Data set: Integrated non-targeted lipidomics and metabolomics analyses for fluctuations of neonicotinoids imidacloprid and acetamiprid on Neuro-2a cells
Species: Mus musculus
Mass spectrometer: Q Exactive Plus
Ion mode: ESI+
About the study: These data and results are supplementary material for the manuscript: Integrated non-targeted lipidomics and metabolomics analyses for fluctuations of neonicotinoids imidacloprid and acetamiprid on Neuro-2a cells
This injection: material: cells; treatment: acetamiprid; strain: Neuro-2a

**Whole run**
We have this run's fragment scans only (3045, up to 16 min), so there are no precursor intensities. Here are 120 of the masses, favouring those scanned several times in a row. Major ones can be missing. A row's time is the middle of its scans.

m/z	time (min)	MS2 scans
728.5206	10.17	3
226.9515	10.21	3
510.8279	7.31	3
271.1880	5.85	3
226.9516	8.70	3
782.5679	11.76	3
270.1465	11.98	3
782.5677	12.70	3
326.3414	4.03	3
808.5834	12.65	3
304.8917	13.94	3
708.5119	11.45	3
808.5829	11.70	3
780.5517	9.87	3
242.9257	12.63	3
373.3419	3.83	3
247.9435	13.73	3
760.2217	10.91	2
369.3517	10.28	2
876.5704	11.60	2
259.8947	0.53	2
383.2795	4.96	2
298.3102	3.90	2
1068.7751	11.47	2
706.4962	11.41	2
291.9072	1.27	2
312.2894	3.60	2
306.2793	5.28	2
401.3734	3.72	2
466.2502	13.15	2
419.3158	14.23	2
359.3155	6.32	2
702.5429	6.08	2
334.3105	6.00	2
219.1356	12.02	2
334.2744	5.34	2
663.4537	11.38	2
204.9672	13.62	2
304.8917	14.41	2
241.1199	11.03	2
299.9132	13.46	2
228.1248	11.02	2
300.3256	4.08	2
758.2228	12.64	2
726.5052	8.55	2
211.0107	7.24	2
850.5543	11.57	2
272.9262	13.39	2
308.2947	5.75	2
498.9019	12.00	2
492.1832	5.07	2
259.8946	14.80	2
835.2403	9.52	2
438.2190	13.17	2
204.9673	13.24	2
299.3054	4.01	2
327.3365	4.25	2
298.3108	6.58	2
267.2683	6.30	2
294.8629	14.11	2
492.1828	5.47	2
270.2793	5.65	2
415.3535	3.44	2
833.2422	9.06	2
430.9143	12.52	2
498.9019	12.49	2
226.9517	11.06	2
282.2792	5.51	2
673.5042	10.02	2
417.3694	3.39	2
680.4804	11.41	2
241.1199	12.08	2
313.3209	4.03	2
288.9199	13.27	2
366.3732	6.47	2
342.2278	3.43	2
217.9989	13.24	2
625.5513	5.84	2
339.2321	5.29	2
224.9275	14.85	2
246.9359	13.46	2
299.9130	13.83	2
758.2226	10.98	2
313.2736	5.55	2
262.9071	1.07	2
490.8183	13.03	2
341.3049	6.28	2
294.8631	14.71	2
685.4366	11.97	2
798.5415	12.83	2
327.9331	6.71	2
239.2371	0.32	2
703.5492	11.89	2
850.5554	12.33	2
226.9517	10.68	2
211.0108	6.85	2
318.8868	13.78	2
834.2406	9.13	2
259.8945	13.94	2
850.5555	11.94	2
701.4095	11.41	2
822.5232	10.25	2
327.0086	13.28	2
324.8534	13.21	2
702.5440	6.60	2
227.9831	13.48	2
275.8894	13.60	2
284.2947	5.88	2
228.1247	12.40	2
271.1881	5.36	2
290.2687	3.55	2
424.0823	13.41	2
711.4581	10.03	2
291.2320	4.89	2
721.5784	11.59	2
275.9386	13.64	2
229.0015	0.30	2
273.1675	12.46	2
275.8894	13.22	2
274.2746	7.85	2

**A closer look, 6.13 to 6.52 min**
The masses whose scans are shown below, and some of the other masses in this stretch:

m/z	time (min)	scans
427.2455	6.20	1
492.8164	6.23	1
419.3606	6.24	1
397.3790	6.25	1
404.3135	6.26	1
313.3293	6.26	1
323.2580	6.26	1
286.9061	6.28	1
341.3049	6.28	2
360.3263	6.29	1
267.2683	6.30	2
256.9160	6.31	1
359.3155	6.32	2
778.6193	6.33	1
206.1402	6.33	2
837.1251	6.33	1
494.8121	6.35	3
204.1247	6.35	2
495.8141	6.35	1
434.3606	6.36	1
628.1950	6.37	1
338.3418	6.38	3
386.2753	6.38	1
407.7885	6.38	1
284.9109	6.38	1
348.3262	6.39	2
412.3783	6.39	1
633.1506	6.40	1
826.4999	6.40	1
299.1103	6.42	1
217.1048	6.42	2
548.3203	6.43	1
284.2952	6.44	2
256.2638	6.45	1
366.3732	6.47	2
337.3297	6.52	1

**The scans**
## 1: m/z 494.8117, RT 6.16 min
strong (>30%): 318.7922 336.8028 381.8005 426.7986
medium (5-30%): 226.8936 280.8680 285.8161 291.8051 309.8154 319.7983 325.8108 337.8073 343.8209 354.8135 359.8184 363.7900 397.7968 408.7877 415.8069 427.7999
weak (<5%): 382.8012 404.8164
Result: Reads as inorganic or metal-containing ion.

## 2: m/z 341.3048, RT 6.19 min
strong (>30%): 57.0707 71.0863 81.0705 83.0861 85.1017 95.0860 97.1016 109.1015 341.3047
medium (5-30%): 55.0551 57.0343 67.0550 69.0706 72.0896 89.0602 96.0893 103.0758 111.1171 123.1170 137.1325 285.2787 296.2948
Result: Composition C21H41O3+; not identified further. Class: Glycerolipids.
Peak assignments:
m/z 341.3047 C21H41O3+ (precursor)
m/z 285.2787 C18H37O2+
m/z 137.1325 C10H17+
m/z 123.1170 C9H15+
m/z 111.1171 C8H15+
m/z 109.1015 C8H13+
m/z 103.0758 C5H11O2+
m/z 97.1016 C7H13+
m/z 95.0860 C7H11+
m/z 85.1017 C6H13+
m/z 83.0861 C6H11+
m/z 81.0705 C6H9+
m/z 71.0863 C5H11+
m/z 69.0706 C5H9+
m/z 67.0550 C5H7+
m/z 57.0707 C4H9+
m/z 57.0343 C3H5O+
m/z 55.0551 C4H7+

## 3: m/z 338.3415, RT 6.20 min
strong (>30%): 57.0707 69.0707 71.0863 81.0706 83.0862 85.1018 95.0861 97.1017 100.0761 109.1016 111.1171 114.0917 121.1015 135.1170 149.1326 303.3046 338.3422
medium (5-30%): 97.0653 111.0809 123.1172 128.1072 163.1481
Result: Composition C22H44NO+; not identified further. Class: Fatty Acyls.
Peak assignments:
m/z 338.3422 C22H44NO+ (precursor)
m/z 303.3046 C22H39+
m/z 163.1481 C12H19+
m/z 149.1326 C11H17+
m/z 135.1170 C10H15+
m/z 128.1072 C7H14NO+
m/z 123.1172 C9H15+
m/z 121.1015 C9H13+
m/z 114.0917 C6H12NO+
m/z 111.1171 C8H15+
m/z 111.0809 C7H11O+
m/z 109.1016 C8H13+
m/z 100.0761 C5H10NO+
m/z 97.1017 C7H13+
m/z 97.0653 C6H9O+
m/z 95.0861 C7H11+
m/z 85.1018 C6H13+
m/z 83.0862 C6H11+
m/z 81.0706 C6H9+
m/z 71.0863 C5H11+
m/z 69.0707 C5H9+
m/z 57.0707 C4H9+

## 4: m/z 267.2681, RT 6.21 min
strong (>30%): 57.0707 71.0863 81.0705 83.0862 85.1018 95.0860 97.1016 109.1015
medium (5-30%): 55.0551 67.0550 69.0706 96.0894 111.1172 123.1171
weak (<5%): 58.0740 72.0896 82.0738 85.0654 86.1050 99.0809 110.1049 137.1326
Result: Composition C18H35O+; not identified further.
Peak assignments:
m/z 137.1326 C10H17+
m/z 123.1171 C9H15+
m/z 111.1172 C8H15+
m/z 109.1015 C8H13+
m/z 97.1016 C7H13+
m/z 95.0860 C7H11+
m/z 85.1018 C6H13+
m/z 85.0654 C5H9O+
m/z 83.0862 C6H11+
m/z 81.0705 C6H9+
m/z 71.0863 C5H11+
m/z 69.0706 C5H9+
m/z 67.0550 C5H7+
m/z 57.0707 C4H9+
m/z 55.0551 C4H7+
Ranked candidates for C18H34O [M+H]+:
octadec-1-yn-3-ol, C#CC(O)CCCCCCCCCCCCCCC: 0.05
octadec-1-en-5-one, C=CCCC(=O)CCCCCCCCCCCCC: 0.05
octadec-17-en-6-one, C=CCCCCCCCCCCC(=O)CCCCC: 0.04
not listed: 0.86

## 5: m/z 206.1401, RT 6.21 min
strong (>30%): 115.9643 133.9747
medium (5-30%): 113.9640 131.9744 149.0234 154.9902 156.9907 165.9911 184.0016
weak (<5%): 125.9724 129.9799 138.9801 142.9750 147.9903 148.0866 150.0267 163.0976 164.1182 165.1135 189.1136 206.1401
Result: Best ion formula, uncertain: C10H16N5+. The call may need more than this one scan. Some main peaks are unassigned, so the spectrum may be mixed.

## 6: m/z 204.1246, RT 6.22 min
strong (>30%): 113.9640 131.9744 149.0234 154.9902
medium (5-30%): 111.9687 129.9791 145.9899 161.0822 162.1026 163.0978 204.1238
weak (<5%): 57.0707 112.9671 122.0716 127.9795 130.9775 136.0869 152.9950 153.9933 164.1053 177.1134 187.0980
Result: Best ion formula, uncertain: C10H14N5+. The call may need more than this one scan. Some main peaks are unassigned, so the spectrum may be mixed.

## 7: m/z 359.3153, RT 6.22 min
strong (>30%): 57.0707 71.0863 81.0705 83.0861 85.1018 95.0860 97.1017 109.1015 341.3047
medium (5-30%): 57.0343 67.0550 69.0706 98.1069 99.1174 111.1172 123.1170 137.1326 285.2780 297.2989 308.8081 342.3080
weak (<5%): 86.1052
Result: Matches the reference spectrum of MG 18:0: C21H42O4, ion [M+H]+. Compound class: monoacylglycerol.
Peak assignments:
m/z 341.3047 C21H41O3+
m/z 137.1326 C10H17+
m/z 123.1170 C9H15+
m/z 111.1172 C8H15+
m/z 109.1015 C8H13+
m/z 99.1174 C7H15+
m/z 97.1017 C7H13+
m/z 95.0860 C7H11+
m/z 85.1018 C6H13+
m/z 83.0861 C6H11+
m/z 81.0705 C6H9+
m/z 71.0863 C5H11+
m/z 69.0706 C5H9+
m/z 67.0550 C5H7+
m/z 57.0707 C4H9+
m/z 57.0343 C3H5O+

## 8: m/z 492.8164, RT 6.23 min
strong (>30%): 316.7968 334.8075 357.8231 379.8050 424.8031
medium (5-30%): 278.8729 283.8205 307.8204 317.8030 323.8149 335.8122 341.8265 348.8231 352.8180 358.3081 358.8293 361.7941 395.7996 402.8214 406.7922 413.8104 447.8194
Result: Reads as inorganic or metal-containing ion.

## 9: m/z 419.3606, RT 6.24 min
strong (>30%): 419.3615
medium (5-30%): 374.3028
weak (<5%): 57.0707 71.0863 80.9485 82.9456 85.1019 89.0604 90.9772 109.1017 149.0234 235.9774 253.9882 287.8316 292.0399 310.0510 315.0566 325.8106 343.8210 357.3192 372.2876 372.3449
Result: Neutral losses: C2H7N to 374.3028. Low-mass fragments fit 89.0604 C4H9O2+, 71.0863 C5H11+. No confident formula. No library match.

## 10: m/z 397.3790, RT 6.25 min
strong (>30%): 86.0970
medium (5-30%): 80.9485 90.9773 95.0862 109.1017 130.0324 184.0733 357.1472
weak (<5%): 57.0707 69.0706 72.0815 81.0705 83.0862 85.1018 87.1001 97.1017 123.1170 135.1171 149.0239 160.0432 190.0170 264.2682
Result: Best ion formula, uncertain: C24H49N2O2+.
Peak assignments:
m/z 109.1017 C8H13+
m/z 95.0862 C7H11+
m/z 86.0970 C5H12N+
m/z 72.0815 C4H10N+

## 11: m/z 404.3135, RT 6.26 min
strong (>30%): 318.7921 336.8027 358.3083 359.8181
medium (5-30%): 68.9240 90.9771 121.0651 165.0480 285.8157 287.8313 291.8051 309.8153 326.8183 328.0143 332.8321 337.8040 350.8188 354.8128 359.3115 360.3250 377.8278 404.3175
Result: Best ion formula, uncertain: C23H43NNaO3+. Another ion of the same compound would help confirm this. Some main peaks are unassigned, so the spectrum may be mixed.

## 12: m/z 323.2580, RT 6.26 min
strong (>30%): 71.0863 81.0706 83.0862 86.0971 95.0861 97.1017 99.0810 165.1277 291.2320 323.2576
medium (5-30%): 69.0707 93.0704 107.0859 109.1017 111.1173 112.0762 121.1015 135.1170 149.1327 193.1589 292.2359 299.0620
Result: Neutral losses: CH4O to 291.2320. Low-mass fragments fit 165.1277 C11H17O+, 149.1327 C11H17+, 135.1170 C10H15+, 121.1015 C9H13+, 112.0762 C6H10NO+, 111.1173 C8H15+, 109.1017 C8H13+, 107.0859 C8H11+, 99.0810 C6H11O+, 97.1017 C7H13+, 95.0861 C7H11+, 93.0704 C7H9+, 86.0971 C5H12N+, 83.0862 C6H11+, 81.0706 C6H9+, 71.0863 C5H11+, 69.0707 C5H9+. Commonly read as 86.0971 (leucine or isoleucine immonium), though other structures fit. No confident formula. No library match.

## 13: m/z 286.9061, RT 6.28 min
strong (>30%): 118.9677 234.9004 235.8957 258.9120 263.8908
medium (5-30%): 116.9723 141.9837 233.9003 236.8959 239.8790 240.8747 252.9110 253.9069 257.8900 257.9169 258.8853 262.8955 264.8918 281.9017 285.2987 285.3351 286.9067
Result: Reads as inorganic or metal-containing ion.

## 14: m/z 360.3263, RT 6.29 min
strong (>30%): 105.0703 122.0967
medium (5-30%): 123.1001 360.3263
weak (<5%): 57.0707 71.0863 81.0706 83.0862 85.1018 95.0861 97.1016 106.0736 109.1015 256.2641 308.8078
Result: Composition C24H42NO+; not identified further. Class: Fatty Acyls.
Peak assignments:
m/z 360.3263 C24H42NO+ (precursor)
m/z 122.0967 C8H12N+
m/z 105.0703 C8H9+
m/z 85.1018 C6H13+
m/z 71.0863 C5H11+

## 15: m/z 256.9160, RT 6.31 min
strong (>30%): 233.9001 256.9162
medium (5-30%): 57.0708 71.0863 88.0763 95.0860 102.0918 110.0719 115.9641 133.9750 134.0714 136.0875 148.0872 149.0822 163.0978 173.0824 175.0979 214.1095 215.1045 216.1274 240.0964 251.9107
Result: No confident formula. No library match.

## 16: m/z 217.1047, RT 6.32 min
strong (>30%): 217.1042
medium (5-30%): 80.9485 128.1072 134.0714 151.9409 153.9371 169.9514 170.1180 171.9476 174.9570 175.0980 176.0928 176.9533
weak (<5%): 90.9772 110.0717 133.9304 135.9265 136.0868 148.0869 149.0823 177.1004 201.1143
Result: Low-mass fragments fit 148.0869 C8H10N3+, 136.0868 C7H10N3+, 134.0714 C7H8N3+, 110.0717 C5H8N3+. Commonly read as 110.0717 (histidine immonium), though other structures fit. No confident formula. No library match.

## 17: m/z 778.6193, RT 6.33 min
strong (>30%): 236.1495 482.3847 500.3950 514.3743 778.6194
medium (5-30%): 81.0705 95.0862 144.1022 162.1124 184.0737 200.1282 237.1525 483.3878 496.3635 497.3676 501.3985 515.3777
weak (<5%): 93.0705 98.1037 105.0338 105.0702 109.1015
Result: Best ion formula, uncertain: C46H84NO8+.
Peak assignments:
m/z 778.6194 C46H84NO8+ (precursor)
m/z 514.3743 C28H52NO7+
m/z 500.3950 C28H54NO6+
m/z 496.3635 C28H50NO6+
m/z 482.3847 C28H52NO5+
m/z 236.1495 C10H22NO5+
m/z 200.1282 C10H18NO3+
m/z 162.1124 C7H16NO3+
m/z 144.1022 C7H14NO2+
m/z 109.1015 C8H13+
m/z 105.0702 C8H9+
m/z 105.0338 C7H5O+
m/z 95.0862 C7H11+
m/z 93.0705 C7H9+
m/z 81.0705 C6H9+

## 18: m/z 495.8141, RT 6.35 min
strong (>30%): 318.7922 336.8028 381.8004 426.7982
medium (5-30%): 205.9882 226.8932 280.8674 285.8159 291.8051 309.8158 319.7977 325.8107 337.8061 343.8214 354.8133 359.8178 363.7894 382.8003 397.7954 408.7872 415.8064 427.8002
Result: Reads as inorganic or metal-containing ion.

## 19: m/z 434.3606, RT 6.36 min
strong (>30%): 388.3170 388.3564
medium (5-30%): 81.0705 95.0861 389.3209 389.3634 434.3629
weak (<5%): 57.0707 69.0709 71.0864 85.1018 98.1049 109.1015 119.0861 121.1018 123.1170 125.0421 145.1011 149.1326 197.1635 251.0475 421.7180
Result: Composition C25H49NNaO3+; not identified further. Another ion of the same compound would help confirm this.
Peak assignments:
m/z 434.3629 C25H49NNaO3+ (precursor)
m/z 388.3564 C24H47NNaO+
m/z 95.0861 C7H11+
m/z 81.0705 C6H9+

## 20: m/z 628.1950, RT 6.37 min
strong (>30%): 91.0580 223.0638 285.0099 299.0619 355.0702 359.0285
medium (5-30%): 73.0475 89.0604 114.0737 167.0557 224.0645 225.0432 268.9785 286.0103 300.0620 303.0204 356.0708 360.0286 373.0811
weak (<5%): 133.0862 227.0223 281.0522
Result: Reads as siloxane background ion.

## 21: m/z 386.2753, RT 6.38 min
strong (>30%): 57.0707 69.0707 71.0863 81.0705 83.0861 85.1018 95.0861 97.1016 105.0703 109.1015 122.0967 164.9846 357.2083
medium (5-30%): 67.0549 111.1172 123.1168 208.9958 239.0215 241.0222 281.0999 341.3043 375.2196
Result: Low-mass fragments fit 123.1168 C9H15+, 122.0967 C8H12N+, 111.1172 C8H15+, 109.1015 C8H13+, 105.0703 C8H9+, 97.1016 C7H13+, 95.0861 C7H11+, 85.1018 C6H13+, 83.0861 C6H11+, 81.0705 C6H9+, 71.0863 C5H11+, 69.0707 C5H9+, 67.0549 C5H7+, 57.0707 C4H9+. No confident formula. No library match.

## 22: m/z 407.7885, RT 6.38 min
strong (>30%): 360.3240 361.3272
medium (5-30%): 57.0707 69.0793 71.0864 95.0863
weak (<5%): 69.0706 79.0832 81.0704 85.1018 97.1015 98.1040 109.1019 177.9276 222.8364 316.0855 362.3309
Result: Low-mass fragments fit 95.0863 C7H11+, 71.0864 C5H11+, 57.0707 C4H9+. No confident formula. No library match.

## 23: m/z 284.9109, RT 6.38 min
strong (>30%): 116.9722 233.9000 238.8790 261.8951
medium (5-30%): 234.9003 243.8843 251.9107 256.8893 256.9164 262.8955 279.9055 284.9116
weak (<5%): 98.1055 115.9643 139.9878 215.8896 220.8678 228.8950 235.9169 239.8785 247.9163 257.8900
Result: Reads as inorganic or metal-containing ion.

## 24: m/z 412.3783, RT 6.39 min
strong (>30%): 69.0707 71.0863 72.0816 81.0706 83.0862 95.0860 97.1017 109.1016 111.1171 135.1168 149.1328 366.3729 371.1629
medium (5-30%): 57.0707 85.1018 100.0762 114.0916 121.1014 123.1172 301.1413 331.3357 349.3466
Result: Neutral losses: CH2O2 to 366.3729. Low-mass fragments fit 149.1328 C11H17+, 135.1168 C10H15+, 123.1172 C9H15+, 121.1014 C9H13+, 114.0916 C6H12NO+, 111.1171 C8H15+, 109.1016 C8H13+, 100.0762 C5H10NO+, 97.1017 C7H13+, 95.0860 C7H11+, 85.1018 C6H13+, 83.0862 C6H11+, 81.0706 C6H9+, 72.0816 C4H10N+, 71.0863 C5H11+, 69.0707 C5H9+, 57.0707 C4H9+. No confident formula. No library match.

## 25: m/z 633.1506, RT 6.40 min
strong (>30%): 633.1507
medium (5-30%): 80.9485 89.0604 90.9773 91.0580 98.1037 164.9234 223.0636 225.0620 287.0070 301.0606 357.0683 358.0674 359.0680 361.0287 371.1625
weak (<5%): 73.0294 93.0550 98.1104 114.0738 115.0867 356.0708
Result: Low-mass fragments fit 115.0867 C5H11N2O+, 93.0550 C3H9O3+, 89.0604 C4H9O2+. Commonly read as 89.0604 (polyethylene glycol unit), though other structures fit. No confident formula. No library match.

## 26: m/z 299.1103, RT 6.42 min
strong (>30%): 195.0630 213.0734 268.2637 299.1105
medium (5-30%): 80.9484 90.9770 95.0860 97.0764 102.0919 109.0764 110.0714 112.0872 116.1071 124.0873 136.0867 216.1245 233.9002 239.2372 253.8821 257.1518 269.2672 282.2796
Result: Ion C12H20NaO7+, likely [M+Na]+ of C12H20O7; structure open.

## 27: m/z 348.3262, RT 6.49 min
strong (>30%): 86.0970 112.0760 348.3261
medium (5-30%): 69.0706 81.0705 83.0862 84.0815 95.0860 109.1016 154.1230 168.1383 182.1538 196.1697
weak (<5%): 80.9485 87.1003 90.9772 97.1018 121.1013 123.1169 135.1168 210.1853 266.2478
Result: Composition C23H42NO+; not identified further. Class: Piperidines.
Peak assignments:
m/z 348.3261 C23H42NO+ (precursor)
m/z 210.1853 C13H24NO+
m/z 196.1697 C12H22NO+
m/z 182.1538 C11H20NO+
m/z 168.1383 C10H18NO+
m/z 154.1230 C9H16NO+
m/z 112.0760 C6H10NO+
m/z 109.1016 C8H13+
m/z 97.1018 C7H13+
m/z 95.0860 C7H11+
m/z 86.0970 C5H12N+
m/z 84.0815 C5H10N+
m/z 83.0862 C6H11+
m/z 81.0705 C6H9+
m/z 69.0706 C5H9+

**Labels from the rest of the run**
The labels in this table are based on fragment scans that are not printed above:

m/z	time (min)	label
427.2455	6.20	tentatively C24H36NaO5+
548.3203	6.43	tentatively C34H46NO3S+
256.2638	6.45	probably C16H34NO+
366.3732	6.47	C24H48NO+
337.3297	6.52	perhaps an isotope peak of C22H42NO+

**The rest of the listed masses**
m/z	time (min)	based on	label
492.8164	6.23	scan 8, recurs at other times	probably an inorganic or metal-containing ion (perhaps background, or a peak's tail)
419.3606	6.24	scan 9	unassigned
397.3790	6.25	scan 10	tentatively C24H49N2O2+
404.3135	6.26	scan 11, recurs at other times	tentatively C23H43NNaO3+ (the spectrum may be mixed) (perhaps background, or a peak's tail)
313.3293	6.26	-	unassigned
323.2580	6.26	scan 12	unassigned
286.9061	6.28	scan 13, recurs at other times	probably an inorganic or metal-containing ion (perhaps background, or a peak's tail)
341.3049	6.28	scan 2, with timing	probably [M+H-H2O]+ of the molecule that gives 359.3155 (putatively MG 18:0)
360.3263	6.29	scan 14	C24H42NO+
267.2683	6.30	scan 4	C18H35O+
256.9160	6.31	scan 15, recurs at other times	unassigned (perhaps background, or a peak's tail)
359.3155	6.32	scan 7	putatively MG 18:0, C21H42O4 [M+H]+
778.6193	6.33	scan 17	tentatively C46H84NO8+
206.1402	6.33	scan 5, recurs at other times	tentatively C10H16N5+ (the spectrum may be mixed) (perhaps background, or a peak's tail)
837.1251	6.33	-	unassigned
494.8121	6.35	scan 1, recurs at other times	probably an inorganic or metal-containing ion (perhaps background, or a peak's tail)
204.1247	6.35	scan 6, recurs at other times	tentatively C10H14N5+ (the spectrum may be mixed) (perhaps background, or a peak's tail)
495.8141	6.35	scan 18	probably an inorganic or metal-containing ion
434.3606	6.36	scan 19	probably C25H49NNaO3+
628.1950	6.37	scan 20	probably a siloxane background ion
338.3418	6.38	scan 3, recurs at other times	C22H44NO+ (perhaps background, or a peak's tail)
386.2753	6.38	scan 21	unassigned
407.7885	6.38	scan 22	unassigned
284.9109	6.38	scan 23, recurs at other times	probably an inorganic or metal-containing ion (perhaps background, or a peak's tail)
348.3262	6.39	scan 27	C23H42NO+
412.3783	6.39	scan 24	unassigned
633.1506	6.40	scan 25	unassigned
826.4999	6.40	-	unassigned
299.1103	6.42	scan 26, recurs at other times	probably C12H20O7 [M+Na]+ (perhaps background, or a peak's tail)
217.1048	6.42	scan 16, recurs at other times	unassigned (perhaps background, or a peak's tail)
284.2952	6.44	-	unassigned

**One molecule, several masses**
- At 6.32 min, 2 masses probably come from one molecule, putatively MG 18:0 (C21H42O4): 359.3155 [M+H]+ and 341.3049 [M+H-H2O]+.